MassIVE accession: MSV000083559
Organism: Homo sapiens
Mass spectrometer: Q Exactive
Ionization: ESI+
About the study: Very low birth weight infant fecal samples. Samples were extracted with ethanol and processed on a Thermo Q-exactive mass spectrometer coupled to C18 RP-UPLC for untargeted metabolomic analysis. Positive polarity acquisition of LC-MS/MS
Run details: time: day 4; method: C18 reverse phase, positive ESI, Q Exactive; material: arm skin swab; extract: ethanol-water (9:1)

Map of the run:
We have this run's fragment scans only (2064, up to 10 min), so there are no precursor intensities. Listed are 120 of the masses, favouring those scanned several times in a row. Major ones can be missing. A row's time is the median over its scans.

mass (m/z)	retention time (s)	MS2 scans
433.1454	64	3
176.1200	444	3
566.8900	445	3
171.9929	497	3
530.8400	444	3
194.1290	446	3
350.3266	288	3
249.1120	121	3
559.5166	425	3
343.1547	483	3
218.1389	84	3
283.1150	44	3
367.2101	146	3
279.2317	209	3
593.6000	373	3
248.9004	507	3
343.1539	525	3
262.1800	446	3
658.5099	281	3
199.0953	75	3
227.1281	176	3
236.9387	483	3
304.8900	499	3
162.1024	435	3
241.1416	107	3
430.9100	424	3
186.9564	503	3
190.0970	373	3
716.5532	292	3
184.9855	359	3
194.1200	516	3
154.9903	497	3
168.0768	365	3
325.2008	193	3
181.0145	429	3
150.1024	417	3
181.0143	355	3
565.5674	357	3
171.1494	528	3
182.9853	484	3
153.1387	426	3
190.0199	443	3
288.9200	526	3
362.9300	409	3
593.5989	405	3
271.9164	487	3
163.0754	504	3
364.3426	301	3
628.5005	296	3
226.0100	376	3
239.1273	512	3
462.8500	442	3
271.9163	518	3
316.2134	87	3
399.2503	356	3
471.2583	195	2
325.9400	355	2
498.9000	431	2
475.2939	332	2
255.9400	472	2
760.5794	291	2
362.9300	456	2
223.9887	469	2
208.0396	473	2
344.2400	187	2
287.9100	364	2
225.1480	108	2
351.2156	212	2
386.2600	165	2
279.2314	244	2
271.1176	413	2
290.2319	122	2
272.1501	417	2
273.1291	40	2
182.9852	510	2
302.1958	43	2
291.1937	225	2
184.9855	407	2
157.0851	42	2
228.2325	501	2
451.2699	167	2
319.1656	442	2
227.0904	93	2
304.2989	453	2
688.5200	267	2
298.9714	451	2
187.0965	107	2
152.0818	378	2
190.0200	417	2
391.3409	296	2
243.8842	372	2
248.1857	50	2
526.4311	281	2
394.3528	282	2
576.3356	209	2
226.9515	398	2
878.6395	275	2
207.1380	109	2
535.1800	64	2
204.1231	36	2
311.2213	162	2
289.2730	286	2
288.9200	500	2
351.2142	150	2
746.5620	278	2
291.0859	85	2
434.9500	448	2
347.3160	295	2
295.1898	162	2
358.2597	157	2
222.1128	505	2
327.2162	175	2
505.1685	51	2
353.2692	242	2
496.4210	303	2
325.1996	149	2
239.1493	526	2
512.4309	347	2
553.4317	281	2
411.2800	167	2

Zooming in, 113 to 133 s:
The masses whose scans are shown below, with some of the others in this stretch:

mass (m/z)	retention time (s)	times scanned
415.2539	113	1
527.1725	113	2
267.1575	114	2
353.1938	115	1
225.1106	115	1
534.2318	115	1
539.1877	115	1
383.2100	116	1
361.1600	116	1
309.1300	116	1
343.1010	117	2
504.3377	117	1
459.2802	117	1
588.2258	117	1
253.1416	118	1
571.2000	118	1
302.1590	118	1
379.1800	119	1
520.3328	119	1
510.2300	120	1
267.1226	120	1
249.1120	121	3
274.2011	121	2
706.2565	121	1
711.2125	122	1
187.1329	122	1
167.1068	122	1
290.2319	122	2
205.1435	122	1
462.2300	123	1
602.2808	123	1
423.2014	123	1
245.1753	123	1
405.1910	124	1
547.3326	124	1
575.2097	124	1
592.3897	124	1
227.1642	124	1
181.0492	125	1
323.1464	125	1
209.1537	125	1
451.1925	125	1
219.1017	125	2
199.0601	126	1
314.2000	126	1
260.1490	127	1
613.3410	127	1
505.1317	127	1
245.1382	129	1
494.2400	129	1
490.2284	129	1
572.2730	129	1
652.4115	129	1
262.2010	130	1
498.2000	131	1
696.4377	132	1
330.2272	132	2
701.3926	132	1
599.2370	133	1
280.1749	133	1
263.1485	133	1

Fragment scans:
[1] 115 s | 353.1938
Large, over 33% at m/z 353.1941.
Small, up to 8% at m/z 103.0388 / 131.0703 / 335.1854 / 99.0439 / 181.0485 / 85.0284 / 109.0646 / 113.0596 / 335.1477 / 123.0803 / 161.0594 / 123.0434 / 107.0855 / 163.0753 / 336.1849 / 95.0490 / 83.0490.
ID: Low-mass fragments fit 107.0855 C8H11+, 103.0388 C4H7O3+, 85.0284 C4H5O2+.

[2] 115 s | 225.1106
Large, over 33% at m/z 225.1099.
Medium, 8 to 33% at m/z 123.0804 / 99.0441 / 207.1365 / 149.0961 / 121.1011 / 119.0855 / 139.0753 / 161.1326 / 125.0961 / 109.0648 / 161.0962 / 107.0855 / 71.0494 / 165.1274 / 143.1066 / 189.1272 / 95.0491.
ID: Low-mass fragments fit 121.1011 C9H13+, 119.0855 C9H11+, 107.0855 C8H11+.

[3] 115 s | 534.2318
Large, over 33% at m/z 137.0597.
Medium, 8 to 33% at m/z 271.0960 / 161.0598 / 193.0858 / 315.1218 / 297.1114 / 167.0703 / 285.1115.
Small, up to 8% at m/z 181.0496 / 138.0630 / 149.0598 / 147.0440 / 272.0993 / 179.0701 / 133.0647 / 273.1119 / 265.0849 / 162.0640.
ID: Ion C27H36NO10+, likely [M+NH4]+ of C27H32O10; structure open. Confidence 0.79.
Peak assignments:
- 133.0647 = C9H9O+
- 137.0597 = C8H9O2+
- 147.0440 = C9H7O2+
- 149.0598 = C9H9O2+
- 161.0598 = C10H9O2+
- 167.0703 = C9H11O3+
- 179.0701 = C10H11O3+
- 181.0496 = C9H9O4+
- 193.0858 = C11H13O3+
- 271.0960 = C16H15O4+
- 273.1119 = C16H17O4+
- 285.1115 = C17H17O4+
- 297.1114 = C18H17O4+
- 315.1218 = C18H19O5+
Candidates for C27H32O10 [M+NH4]+, with the chance of each:
- COc1cc(C(O)C(CO)Oc2ccc(C(O)C(CO)c3ccc(O)c(OC)c3)cc2OC)ccc1O: 0.18
- not listed: 0.82

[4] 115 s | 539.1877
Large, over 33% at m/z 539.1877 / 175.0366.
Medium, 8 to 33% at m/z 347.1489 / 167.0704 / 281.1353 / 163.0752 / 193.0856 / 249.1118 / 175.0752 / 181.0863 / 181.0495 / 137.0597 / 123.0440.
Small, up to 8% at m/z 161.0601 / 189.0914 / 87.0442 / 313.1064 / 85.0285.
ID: Appears at about the same time as scan 3, and together they fit one molecule, C27H32O10, as [M+NH4]+ there and [M+Na]+ here. That would make the ion C27H32NaO10+.
Peak assignments:
- 85.0285 = C4H5O2+
- 87.0442 = C4H7O2+
- 123.0440 = C7H7O2+
- 137.0597 = C8H9O2+
- 161.0601 = C10H9O2+
- 163.0752 = C10H11O2+
- 167.0704 = C9H11O3+
- 175.0366 = C8H8NaO3+
- 175.0752 = C11H11O2+
- 181.0495 = C9H9O4+
- 181.0863 = C10H13O3+
- 189.0914 = C12H13O2+
- 193.0856 = C11H13O3+
- 249.1118 = C14H17O4+
- 281.1353 = C13H22NaO5+
- 539.1877 = precursor

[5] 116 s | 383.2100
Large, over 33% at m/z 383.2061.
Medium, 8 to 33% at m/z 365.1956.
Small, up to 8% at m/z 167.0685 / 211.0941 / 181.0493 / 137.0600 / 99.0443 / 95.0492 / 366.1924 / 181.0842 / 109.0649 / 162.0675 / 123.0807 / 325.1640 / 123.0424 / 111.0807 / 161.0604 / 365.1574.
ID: Not annotated.

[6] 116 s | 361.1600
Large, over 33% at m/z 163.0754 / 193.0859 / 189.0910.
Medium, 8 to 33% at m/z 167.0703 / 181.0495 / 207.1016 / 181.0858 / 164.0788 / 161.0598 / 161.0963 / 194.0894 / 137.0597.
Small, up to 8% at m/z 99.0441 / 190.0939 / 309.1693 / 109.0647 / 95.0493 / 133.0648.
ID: Tentative composition C27H21O+. Possibly formed in the source. Much of the strong signal is not assigned to this ion.

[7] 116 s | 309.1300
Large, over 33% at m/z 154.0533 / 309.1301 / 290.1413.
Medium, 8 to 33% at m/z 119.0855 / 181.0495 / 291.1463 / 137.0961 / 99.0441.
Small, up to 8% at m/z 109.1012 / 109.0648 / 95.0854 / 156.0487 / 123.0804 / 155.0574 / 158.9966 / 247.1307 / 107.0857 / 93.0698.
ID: Ion formula C14H22NaO6+; adduct and structure open. This scan alone may not settle the call. Much of the strong signal is not assigned to this ion.

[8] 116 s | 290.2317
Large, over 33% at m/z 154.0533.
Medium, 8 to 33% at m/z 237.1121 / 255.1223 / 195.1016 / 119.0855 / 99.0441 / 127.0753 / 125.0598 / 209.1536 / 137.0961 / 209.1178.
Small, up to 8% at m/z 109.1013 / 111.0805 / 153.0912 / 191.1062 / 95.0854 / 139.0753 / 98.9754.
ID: Tentative composition C15H32NO4+. This scan alone may not settle the call. Much of the strong signal is not assigned to this ion.

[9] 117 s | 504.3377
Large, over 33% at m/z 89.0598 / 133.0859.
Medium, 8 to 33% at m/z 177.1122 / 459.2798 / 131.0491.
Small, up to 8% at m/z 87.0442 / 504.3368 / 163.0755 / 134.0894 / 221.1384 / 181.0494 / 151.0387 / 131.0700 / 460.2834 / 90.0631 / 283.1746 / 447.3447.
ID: [M+NH4]+ of C22H46O11; best candidate, uncertain: CCOCCOCCOCCOCCOCCOCCOCCOCCOCCOCCO. Confidence 0.63. Likely class: Organooxygen compounds.
Peak assignments:
- 87.0442 = C4H7O2+
- 89.0598 = C4H9O2+
- 131.0491 = C9H7O+
- 133.0859 = C6H13O3+
- 163.0755 = C10H11O2+
- 177.1122 = C8H17O4+
- 181.0494 = C9H9O4+
- 221.1384 = C10H21O5+
- 459.2798 = C20H43O11+ (C2H7N lost)
- 504.3368 = precursor
Candidates for C22H46O11 [M+NH4]+, with the chance of each:
- CCOCCOCCOCCOCCOCCOCCOCCOCCOCCOCCO: 0.63
- OCCOCCOCCOCCOCCCCOCCOCCOCCOCCOCCO: 0.03
- not listed: 0.34

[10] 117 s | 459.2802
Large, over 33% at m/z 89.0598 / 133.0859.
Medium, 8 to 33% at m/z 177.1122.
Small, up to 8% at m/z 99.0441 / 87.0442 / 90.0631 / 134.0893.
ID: Likely decaethylene glycol, OCCOCCOCCOCCOCCOCCOCCOCCOCCOCCO (C20H42O11, [M+H]+). Confidence 0.77. Likely class: Organooxygen compounds.
Peak assignments:
- 87.0442 = C4H7O2+
- 89.0598 = C4H9O2+ from *CCOCCO
- 99.0441 = C5H7O2+
- 133.0859 = C6H13O3+ from *CCOCCOCCO
- 177.1122 = C8H17O4+ from *CCOCCOCCOCCO
Candidates for C20H42O11 [M+H]+, with the chance of each:
- decaethylene glycol, OCCOCCOCCOCCOCCOCCOCCOCCOCCOCCO: 0.77
- not listed: 0.23

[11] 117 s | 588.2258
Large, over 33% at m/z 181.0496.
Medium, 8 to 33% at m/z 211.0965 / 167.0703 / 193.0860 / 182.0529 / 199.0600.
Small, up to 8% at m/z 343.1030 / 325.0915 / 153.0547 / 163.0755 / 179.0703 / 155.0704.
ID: Ion C26H38NO14+, likely [M+NH4]+ of C26H34O14; structure open. Confidence 0.73.
Peak assignments:
- 153.0547 = C8H9O3+
- 163.0755 = C10H11O2+
- 167.0703 = C9H11O3+
- 179.0703 = C10H11O3+
- 181.0496 = C9H9O4+
- 193.0860 = C11H13O3+
- 199.0600 = C9H11O5+
- 211.0965 = C11H15O4+
- 325.0915 = C15H17O8+
- 343.1030 = C15H19O9+

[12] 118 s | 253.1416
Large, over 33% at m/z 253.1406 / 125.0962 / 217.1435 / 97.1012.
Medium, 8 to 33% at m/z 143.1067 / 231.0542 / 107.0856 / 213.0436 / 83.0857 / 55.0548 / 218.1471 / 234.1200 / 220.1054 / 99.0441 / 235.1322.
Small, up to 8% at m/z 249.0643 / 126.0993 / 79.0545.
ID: Precursor loses H2O to 235.1322. Formula candidates: C14H21O4+ 0.61. Top candidate: [M+H]+ of C14H20O4. Assuming C14H21O4+: assigned ions: 235.1322 C14H19O3+, 143.1067 C8H15O2+, 125.0962 C8H13O+, 107.0856 C8H11+, 99.0441 C5H7O2+, 97.1012 C7H13+, 83.0857 C6H11+, 79.0545 C6H7+, 55.0548 C4H7+.

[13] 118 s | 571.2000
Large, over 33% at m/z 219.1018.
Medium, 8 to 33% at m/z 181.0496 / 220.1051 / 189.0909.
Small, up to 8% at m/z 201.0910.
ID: Tentative composition C26H35O14+. Confidence 0.85.
Peak assignments:
- 181.0496 = C9H9O4+
- 189.0909 = C12H13O2+
- 219.1018 = C13H15O3+

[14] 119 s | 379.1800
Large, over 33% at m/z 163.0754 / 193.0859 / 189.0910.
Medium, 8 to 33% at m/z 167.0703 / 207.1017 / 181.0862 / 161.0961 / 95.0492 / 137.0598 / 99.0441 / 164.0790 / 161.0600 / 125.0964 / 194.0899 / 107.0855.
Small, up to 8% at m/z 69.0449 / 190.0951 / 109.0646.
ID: Low-mass fragments fit 107.0855 C8H11+, 69.0449 C3H5N2+. Formula candidates: C14H27N4O8+ 0.08.

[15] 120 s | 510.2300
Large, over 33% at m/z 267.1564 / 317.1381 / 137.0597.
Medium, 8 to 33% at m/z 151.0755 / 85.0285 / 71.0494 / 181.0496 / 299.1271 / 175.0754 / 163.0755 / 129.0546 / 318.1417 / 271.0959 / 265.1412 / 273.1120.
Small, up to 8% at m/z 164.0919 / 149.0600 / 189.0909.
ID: Tentative composition C25H36NO10+. Confidence 0.82.
Peak assignments:
- 71.0494 = C4H7O+
- 85.0285 = C4H5O2+
- 129.0546 = C6H9O3+
- 137.0597 = C8H9O2+
- 149.0600 = C9H9O2+
- 151.0755 = C9H11O2+
- 163.0755 = C10H11O2+
- 164.0919 = C6H14NO4+
- 175.0754 = C11H11O2+
- 181.0496 = C9H9O4+
- 189.0909 = C12H13O2+
- 271.0959 = C16H15O4+
- 273.1120 = C16H17O4+
- 299.1271 = C18H19O4+
- 317.1381 = C18H21O5+ (C7H15NO5 lost)

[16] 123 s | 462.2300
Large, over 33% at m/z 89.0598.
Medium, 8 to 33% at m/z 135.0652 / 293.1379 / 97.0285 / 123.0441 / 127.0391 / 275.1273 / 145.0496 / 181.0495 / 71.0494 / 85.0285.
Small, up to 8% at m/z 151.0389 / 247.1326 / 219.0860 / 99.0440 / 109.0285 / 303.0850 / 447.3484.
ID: Low-mass fragments fit 89.0598 C4H9O2+, 85.0285 C4H5O2+.

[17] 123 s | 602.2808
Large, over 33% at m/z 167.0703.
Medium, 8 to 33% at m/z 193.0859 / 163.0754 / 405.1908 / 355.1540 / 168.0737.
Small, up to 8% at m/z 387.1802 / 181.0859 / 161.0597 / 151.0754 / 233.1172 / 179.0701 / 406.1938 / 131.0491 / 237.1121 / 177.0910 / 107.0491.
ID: [M+NH4]+ of C28H40O13; a weak lead is COc1cc(CC(CO)C(COC2OC(CO)C(O)C(O)C2O)Cc2cc(OC)c(O)c(OC)c2)cc(OC)c1O or something close to it. Confidence 0.51.
Peak assignments:
- 131.0491 = C9H7O+
- 151.0754 = C9H11O2+
- 161.0597 = C10H9O2+
- 163.0754 = C10H11O2+
- 167.0703 = C9H11O3+
- 179.0701 = C10H11O3+
- 181.0859 = C10H13O3+
- 193.0859 = C11H13O3+
- 233.1172 = C14H17O3+
- 405.1908 = C22H29O7+ (C6H15NO6 lost)
Candidates for C28H40O13 [M+NH4]+, with the chance of each:
- COc1cc(CC(CO)C(COC2OC(CO)C(O)C(O)C2O)Cc2cc(OC)c(O)c(OC)c2)cc(OC)c1O: 0.23
- COCC(Cc1cc(OC)c(O)c(OC)c1)C(COC1OC(CO)C(O)C(O)C1O)Cc1cc(O)c(O)c(OC)c1: 0.04
- COc1cc(CC(CO)C(CO)Cc2cc(OC)c(OC3OC(CO)C(O)C(O)C3O)c(OC)c2)cc(OC)c1O: 0.03
- not listed: 0.70

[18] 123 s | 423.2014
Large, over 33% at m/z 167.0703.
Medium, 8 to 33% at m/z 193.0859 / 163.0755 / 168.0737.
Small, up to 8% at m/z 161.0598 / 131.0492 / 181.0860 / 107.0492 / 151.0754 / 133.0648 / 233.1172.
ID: [M+H]+ of C22H30O8; best candidate, uncertain: 5,5'-Dimethoxysecoisolariciresinol, COc1cc(CC(CO)C(CO)Cc2cc(OC)c(O)c(OC)c2)cc(OC)c1O. Confidence 0.56. Likely class: Dibenzylbutane lignans.
Peak assignments:
- 107.0492 = C7H7O+
- 131.0492 = C9H7O+
- 151.0754 = C9H11O2+
- 161.0598 = C10H9O2+
- 163.0755 = C10H11O2+
- 167.0703 = C9H11O3+
- 181.0860 = C10H13O3+
- 193.0859 = C11H13O3+
Candidates for C22H30O8 [M+H]+, with the chance of each:
- 5,5'-Dimethoxysecoisolariciresinol, COc1cc(CC(CO)C(CO)Cc2cc(OC)c(O)c(OC)c2)cc(OC)c1O: 0.56
- COc1cc(CC(O)C(O)CC(O)CCc2cc(OC)c(O)c(OC)c2)ccc1O: 0.04
- not listed: 0.40

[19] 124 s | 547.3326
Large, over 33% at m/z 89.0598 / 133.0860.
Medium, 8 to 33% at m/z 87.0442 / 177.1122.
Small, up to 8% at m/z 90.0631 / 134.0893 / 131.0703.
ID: Likely dodecaethylene glycol, OCCOCCOCCOCCOCCOCCOCCOCCOCCOCCOCCOCCO (C24H50O13, [M+H]+). Confidence 0.84. Likely class: Organooxygen compounds.
Peak assignments:
- 87.0442 = C4H7O2+
- 89.0598 = C4H9O2+ from *CCOCCO
- 133.0860 = C6H13O3+ from *CCOCCOCCO
- 177.1122 = C8H17O4+ from *CCOCCOCCOCCO
Candidates for C24H50O13 [M+H]+, with the chance of each:
- dodecaethylene glycol, OCCOCCOCCOCCOCCOCCOCCOCCOCCOCCOCCOCCO: 0.84
- not listed: 0.16

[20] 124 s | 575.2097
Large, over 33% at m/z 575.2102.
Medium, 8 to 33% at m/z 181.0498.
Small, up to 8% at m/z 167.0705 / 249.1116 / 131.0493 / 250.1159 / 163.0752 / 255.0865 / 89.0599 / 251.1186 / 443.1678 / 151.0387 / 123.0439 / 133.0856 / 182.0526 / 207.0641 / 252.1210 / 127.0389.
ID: Likely Lyoniside, COc1cc(C2c3c(cc(OC)c(O)c3OC)CC(CO)C2COC2OCC(O)C(O)C2O)cc(OC)c1O or a close isomer (C27H36O12, [M+Na]+). Confidence 0.75.
Peak assignments:
- 89.0599 = C4H9O2+
- 123.0439 = C7H7O2+
- 127.0389 = C6H7O3+
- 131.0493 = C9H7O+
- 133.0856 = C6H13O3+
- 151.0387 = C8H7O3+
- 163.0752 = C10H11O2+
- 167.0705 = C9H11O3+
- 181.0498 = C9H9O4+
- 255.0865 = C12H15O6+
- 443.1678 = C22H28NaO8+ (C5H8O4 lost)
- 575.2102 = precursor
Candidates for C27H36O12 [M+Na]+, with the chance of each:
- Lyoniside, COc1cc(C2c3c(cc(OC)c(O)c3OC)CC(CO)C2COC2OCC(O)C(O)C2O)cc(OC)c1O: 0.12
- not listed: 0.88

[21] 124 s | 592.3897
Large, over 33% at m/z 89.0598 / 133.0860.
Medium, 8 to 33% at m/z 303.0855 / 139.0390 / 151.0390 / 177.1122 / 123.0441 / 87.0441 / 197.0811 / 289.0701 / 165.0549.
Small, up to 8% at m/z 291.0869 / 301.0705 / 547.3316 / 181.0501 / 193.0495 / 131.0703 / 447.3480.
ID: Ion C26H58NO13+, likely [M+NH4]+ of C26H54O13; structure open. Confidence 0.83. Likely class: Organooxygen compounds.
Peak assignments:
- 87.0441 = C4H7O2+
- 89.0598 = C4H9O2+
- 123.0441 = C7H7O2+
- 131.0703 = C6H11O3+
- 133.0860 = C6H13O3+
- 139.0390 = C7H7O3+
- 151.0390 = C8H7O3+
- 165.0549 = C9H9O3+
- 177.1122 = C8H17O4+
- 181.0501 = C9H9O4+
- 193.0495 = C10H9O4+
- 197.0811 = C10H13O4+
- 547.3316 = C24H51O13+ (C2H7N lost)

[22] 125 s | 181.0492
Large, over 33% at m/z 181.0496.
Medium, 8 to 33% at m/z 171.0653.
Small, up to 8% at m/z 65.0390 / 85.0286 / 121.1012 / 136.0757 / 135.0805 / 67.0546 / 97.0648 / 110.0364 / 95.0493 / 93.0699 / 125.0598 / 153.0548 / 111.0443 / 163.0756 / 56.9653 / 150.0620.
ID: [M+H-H2O]+ of C9H10O5; best candidate, uncertain: Syringic acid, COc1cc(C(=O)O)cc(OC)c1O. Confidence 0.57.
Peak assignments:
- 65.0390 = C5H5+ (C4H4O4 lost)
- 67.0546 = C5H7+ (C4H2O4 lost)
- 85.0286 = C4H5O2+ (C5H4O2 lost)
- 93.0699 = C7H9+ (C2O4 lost)
- 95.0493 = C6H7O+ (C3H2O3 lost)
- 97.0648 = C6H9O+ (C3O3 lost)
- 110.0364 = C6H6O2+•
- 111.0443 = C6H7O2+ (C3H2O2 lost)
- 125.0598 = C7H9O2+ (C2O2 lost)
- 153.0548 = C8H9O3+ (CO lost)
- 181.0496 = precursor
Candidates for C9H10O5 [M+H-H2O]+, with the chance of each:
- Syringic acid, COc1cc(C(=O)O)cc(OC)c1O: 0.57
- 3-Hydroxy-4,5-dimethoxybenzoic acid, COc1cc(C(=O)O)cc(O)c1OC: 0.05
- not listed: 0.38

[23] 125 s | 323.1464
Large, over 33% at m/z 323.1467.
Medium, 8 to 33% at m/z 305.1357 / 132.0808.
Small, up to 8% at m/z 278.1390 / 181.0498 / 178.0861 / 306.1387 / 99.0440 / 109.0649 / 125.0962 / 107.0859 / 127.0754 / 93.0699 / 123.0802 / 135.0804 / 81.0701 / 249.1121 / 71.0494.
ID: Tentative composition C15H24NaO6+. Confidence 0.64.
Peak assignments:
- 71.0494 = C4H7O+
- 81.0701 = C6H9+
- 93.0699 = C7H9+
- 99.0440 = C5H7O2+
- 107.0859 = C8H11+
- 109.0649 = C7H9O+
- 123.0802 = C8H11O+
- 125.0962 = C8H13O+ (C7H11NaO5 lost)
- 127.0754 = C7H11O2+ (C8H13NaO4 lost)
- 135.0804 = C9H11O+ (C6H13NaO5 lost)
- 181.0498 = C9H9O4+
- 249.1121 = C14H17O4+
- 305.1357 = C15H22NaO5+ (H2O lost)
- 323.1467 = precursor

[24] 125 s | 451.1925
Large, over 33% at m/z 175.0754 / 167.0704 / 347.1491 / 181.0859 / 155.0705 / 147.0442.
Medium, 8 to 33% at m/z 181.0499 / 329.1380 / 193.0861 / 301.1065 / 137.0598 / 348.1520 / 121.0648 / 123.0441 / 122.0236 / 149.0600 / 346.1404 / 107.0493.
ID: Ion C23H31O9+, likely [M+H]+ of C23H30O9; structure open. Confidence 0.92.
Peak assignments:
- 107.0493 = C7H7O+
- 121.0648 = C8H9O+
- 123.0441 = C7H7O2+
- 137.0598 = C8H9O2+
- 147.0442 = C9H7O2+
- 149.0600 = C9H9O2+
- 155.0705 = C8H11O3+
- 167.0704 = C9H11O3+
- 175.0754 = C11H11O2+
- 181.0499 = C9H9O4+
- 181.0859 = C10H13O3+
- 193.0861 = C11H13O3+
- 301.1065 = C17H17O5+ (C6H14O4 lost)
- 329.1380 = C19H21O5+ (C4H10O4 lost)
- 346.1404 = C19H22O6+•
- 347.1491 = C19H23O6+ (C4H8O3 lost)

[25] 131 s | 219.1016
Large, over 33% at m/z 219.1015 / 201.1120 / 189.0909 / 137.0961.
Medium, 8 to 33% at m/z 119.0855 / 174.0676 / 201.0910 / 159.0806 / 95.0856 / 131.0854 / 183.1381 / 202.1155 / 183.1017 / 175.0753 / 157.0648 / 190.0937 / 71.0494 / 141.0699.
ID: Ion formula C13H15O3+; adduct and structure open. Confidence 1.00.
Peak assignments:
- 71.0494 = C4H7O+ (C9H8O2 lost)
- 95.0856 = C7H11+ (C6H4O3 lost)
- 119.0855 = C9H11+ (C4H4O3 lost)
- 131.0854 = C10H11+ (C3H4O3 lost)
- 137.0961 = C9H13O+ (C4H2O2 lost)
- 141.0699 = C11H9+ (C2H6O3 lost)
- 157.0648 = C11H9O+ (C2H6O2 lost)
- 159.0806 = C11H11O+ (C2H4O2 lost)
- 174.0676 = C11H10O2+•
- 175.0753 = C11H11O2+ (C2H4O lost)
- 189.0909 = C12H13O2+ (CH2O lost)
- 201.0910 = C13H13O2+ (H2O lost)
- 219.1015 = precursor

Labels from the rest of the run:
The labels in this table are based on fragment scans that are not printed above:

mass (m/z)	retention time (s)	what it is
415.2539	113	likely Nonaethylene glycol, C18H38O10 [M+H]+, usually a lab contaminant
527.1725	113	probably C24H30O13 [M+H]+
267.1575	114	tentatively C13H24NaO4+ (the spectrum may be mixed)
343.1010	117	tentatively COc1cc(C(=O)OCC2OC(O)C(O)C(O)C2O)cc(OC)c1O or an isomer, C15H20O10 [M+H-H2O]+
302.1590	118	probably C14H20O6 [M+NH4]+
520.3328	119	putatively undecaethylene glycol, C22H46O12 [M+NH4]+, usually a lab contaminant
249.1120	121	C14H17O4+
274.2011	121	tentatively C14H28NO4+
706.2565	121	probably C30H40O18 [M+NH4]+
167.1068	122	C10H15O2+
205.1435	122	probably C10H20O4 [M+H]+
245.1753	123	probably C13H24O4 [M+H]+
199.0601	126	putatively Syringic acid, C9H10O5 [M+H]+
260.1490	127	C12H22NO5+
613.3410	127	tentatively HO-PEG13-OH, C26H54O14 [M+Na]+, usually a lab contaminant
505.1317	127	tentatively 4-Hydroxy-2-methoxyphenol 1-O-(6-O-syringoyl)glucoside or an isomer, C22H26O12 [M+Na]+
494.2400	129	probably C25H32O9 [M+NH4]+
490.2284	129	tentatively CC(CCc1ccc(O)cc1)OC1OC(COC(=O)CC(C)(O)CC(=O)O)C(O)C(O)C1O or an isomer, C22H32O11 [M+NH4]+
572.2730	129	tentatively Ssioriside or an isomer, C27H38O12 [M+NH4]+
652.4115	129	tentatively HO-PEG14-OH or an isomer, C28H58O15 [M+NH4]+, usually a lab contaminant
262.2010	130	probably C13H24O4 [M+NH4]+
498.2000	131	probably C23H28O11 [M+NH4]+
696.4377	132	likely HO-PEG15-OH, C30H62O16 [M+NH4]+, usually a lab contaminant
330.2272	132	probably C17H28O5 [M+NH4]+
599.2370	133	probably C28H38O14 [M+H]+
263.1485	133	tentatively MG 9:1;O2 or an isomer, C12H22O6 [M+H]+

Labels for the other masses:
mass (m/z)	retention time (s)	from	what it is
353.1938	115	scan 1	unknown
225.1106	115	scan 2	unknown
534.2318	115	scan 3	probably C27H32O10 [M+NH4]+
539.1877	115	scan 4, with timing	probably [M+Na]+ of the molecule that gives 534.2318 (C27H32O10)
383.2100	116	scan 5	unknown
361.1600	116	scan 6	tentatively C27H21O+ (the spectrum may be mixed)
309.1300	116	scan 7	probably C14H22NaO6+ (the spectrum may be mixed)
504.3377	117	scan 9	tentatively CCOCCOCCOCCOCCOCCOCCOCCOCCOCCOCCO, C22H46O11 [M+NH4]+, usually a lab contaminant
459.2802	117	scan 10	likely decaethylene glycol, C20H42O11 [M+H]+, usually a lab contaminant
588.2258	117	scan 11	probably C26H34O14 [M+NH4]+
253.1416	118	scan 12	unknown
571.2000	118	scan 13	tentatively C26H35O14+
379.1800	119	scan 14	unknown
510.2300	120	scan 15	tentatively C25H36NO10+
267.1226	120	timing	probably [M+H-H2O]+ of the molecule that gives 302.1590 (C14H20O6)
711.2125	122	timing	probably [M+Na]+ of the molecule that gives 706.2565 (C30H40O18)
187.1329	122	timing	probably [M+H-H2O]+ of the molecule that gives 205.1435 (C10H20O4)
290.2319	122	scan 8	tentatively C15H32NO4+ (the spectrum may be mixed)
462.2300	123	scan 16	unknown
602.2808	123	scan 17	tentatively COc1cc(CC(CO)C(COC2OC(CO)C(O)C(O)C2O)Cc2cc(OC)c(O)c(OC)c2)cc(OC)c1O or an isomer, C28H40O13 [M+NH4]+
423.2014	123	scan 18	tentatively 5,5'-Dimethoxysecoisolariciresinol, C22H30O8 [M+H]+
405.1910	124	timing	probably [M+H-H2O]+ of the molecule that gives 423.2014 (tentatively 5,5'-Dimethoxysecoisolariciresinol)
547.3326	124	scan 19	likely dodecaethylene glycol, C24H50O13 [M+H]+, usually a lab contaminant
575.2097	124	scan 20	likely Lyoniside or an isomer, C27H36O12 [M+Na]+
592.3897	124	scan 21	probably C26H54O13 [M+NH4]+, in a PEG-type series, so probably a contaminant
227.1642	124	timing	probably [M+H-H2O]+ of the molecule that gives 245.1753 (C13H24O4)
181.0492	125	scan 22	tentatively Syringic acid, C9H10O5 [M+H-H2O]+
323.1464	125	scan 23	tentatively C15H24NaO6+
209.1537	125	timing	probably [M+H-2H2O]+ of the molecule that gives 245.1753 (C13H24O4)
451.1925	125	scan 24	probably C23H30O9 [M+H]+
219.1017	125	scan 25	C13H15O3+
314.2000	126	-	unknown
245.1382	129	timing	probably [M+H-H2O]+ of the molecule that gives 263.1485 (tentatively MG 9:1;O2 or an isomer)
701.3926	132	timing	probably [M+Na]+ of the molecule that gives 696.4377 (likely HO-PEG15-OH), usually a lab contaminant
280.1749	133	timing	probably [M+NH4]+ of the molecule that gives 263.1485 (tentatively MG 9:1;O2 or an isomer)

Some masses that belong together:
- At 115 s, 2 masses probably come from one molecule, C27H32O10: 534.2318 [M+NH4]+ and 539.1877 [M+Na]+.
- At 118 s, 2 masses probably come from one molecule, C14H20O6: 302.1590 [M+NH4]+ and 267.1226 [M+H-H2O]+.
- At 121 s, 2 masses probably come from one molecule, C30H40O18: 706.2565 [M+NH4]+ and 711.2125 [M+Na]+.
- At 122 s, 2 masses probably come from one molecule, C10H20O4: 205.1435 [M+H]+ and 187.1329 [M+H-H2O]+.
- At 123 s, 2 masses probably come from one molecule, tentatively 5,5'-Dimethoxysecoisolariciresinol (C22H30O8): 423.2014 [M+H]+ and 405.1910 [M+H-H2O]+.
- At 123 s, 3 masses probably come from one molecule, C13H24O4: 245.1753 [M+H]+, 227.1642 [M+H-H2O]+ and 209.1537 [M+H-2H2O]+.
- At 132 s, 2 masses probably come from one molecule, likely HO-PEG15-OH (C30H62O16), usually a lab contaminant: 696.4377 [M+NH4]+ and 701.3926 [M+Na]+.
- At 133 s, 3 masses probably come from one molecule, tentatively MG 9:1;O2 or an isomer (C12H22O6): 263.1485 [M+H]+, 280.1749 [M+NH4]+ and 245.1382 [M+H-H2O]+.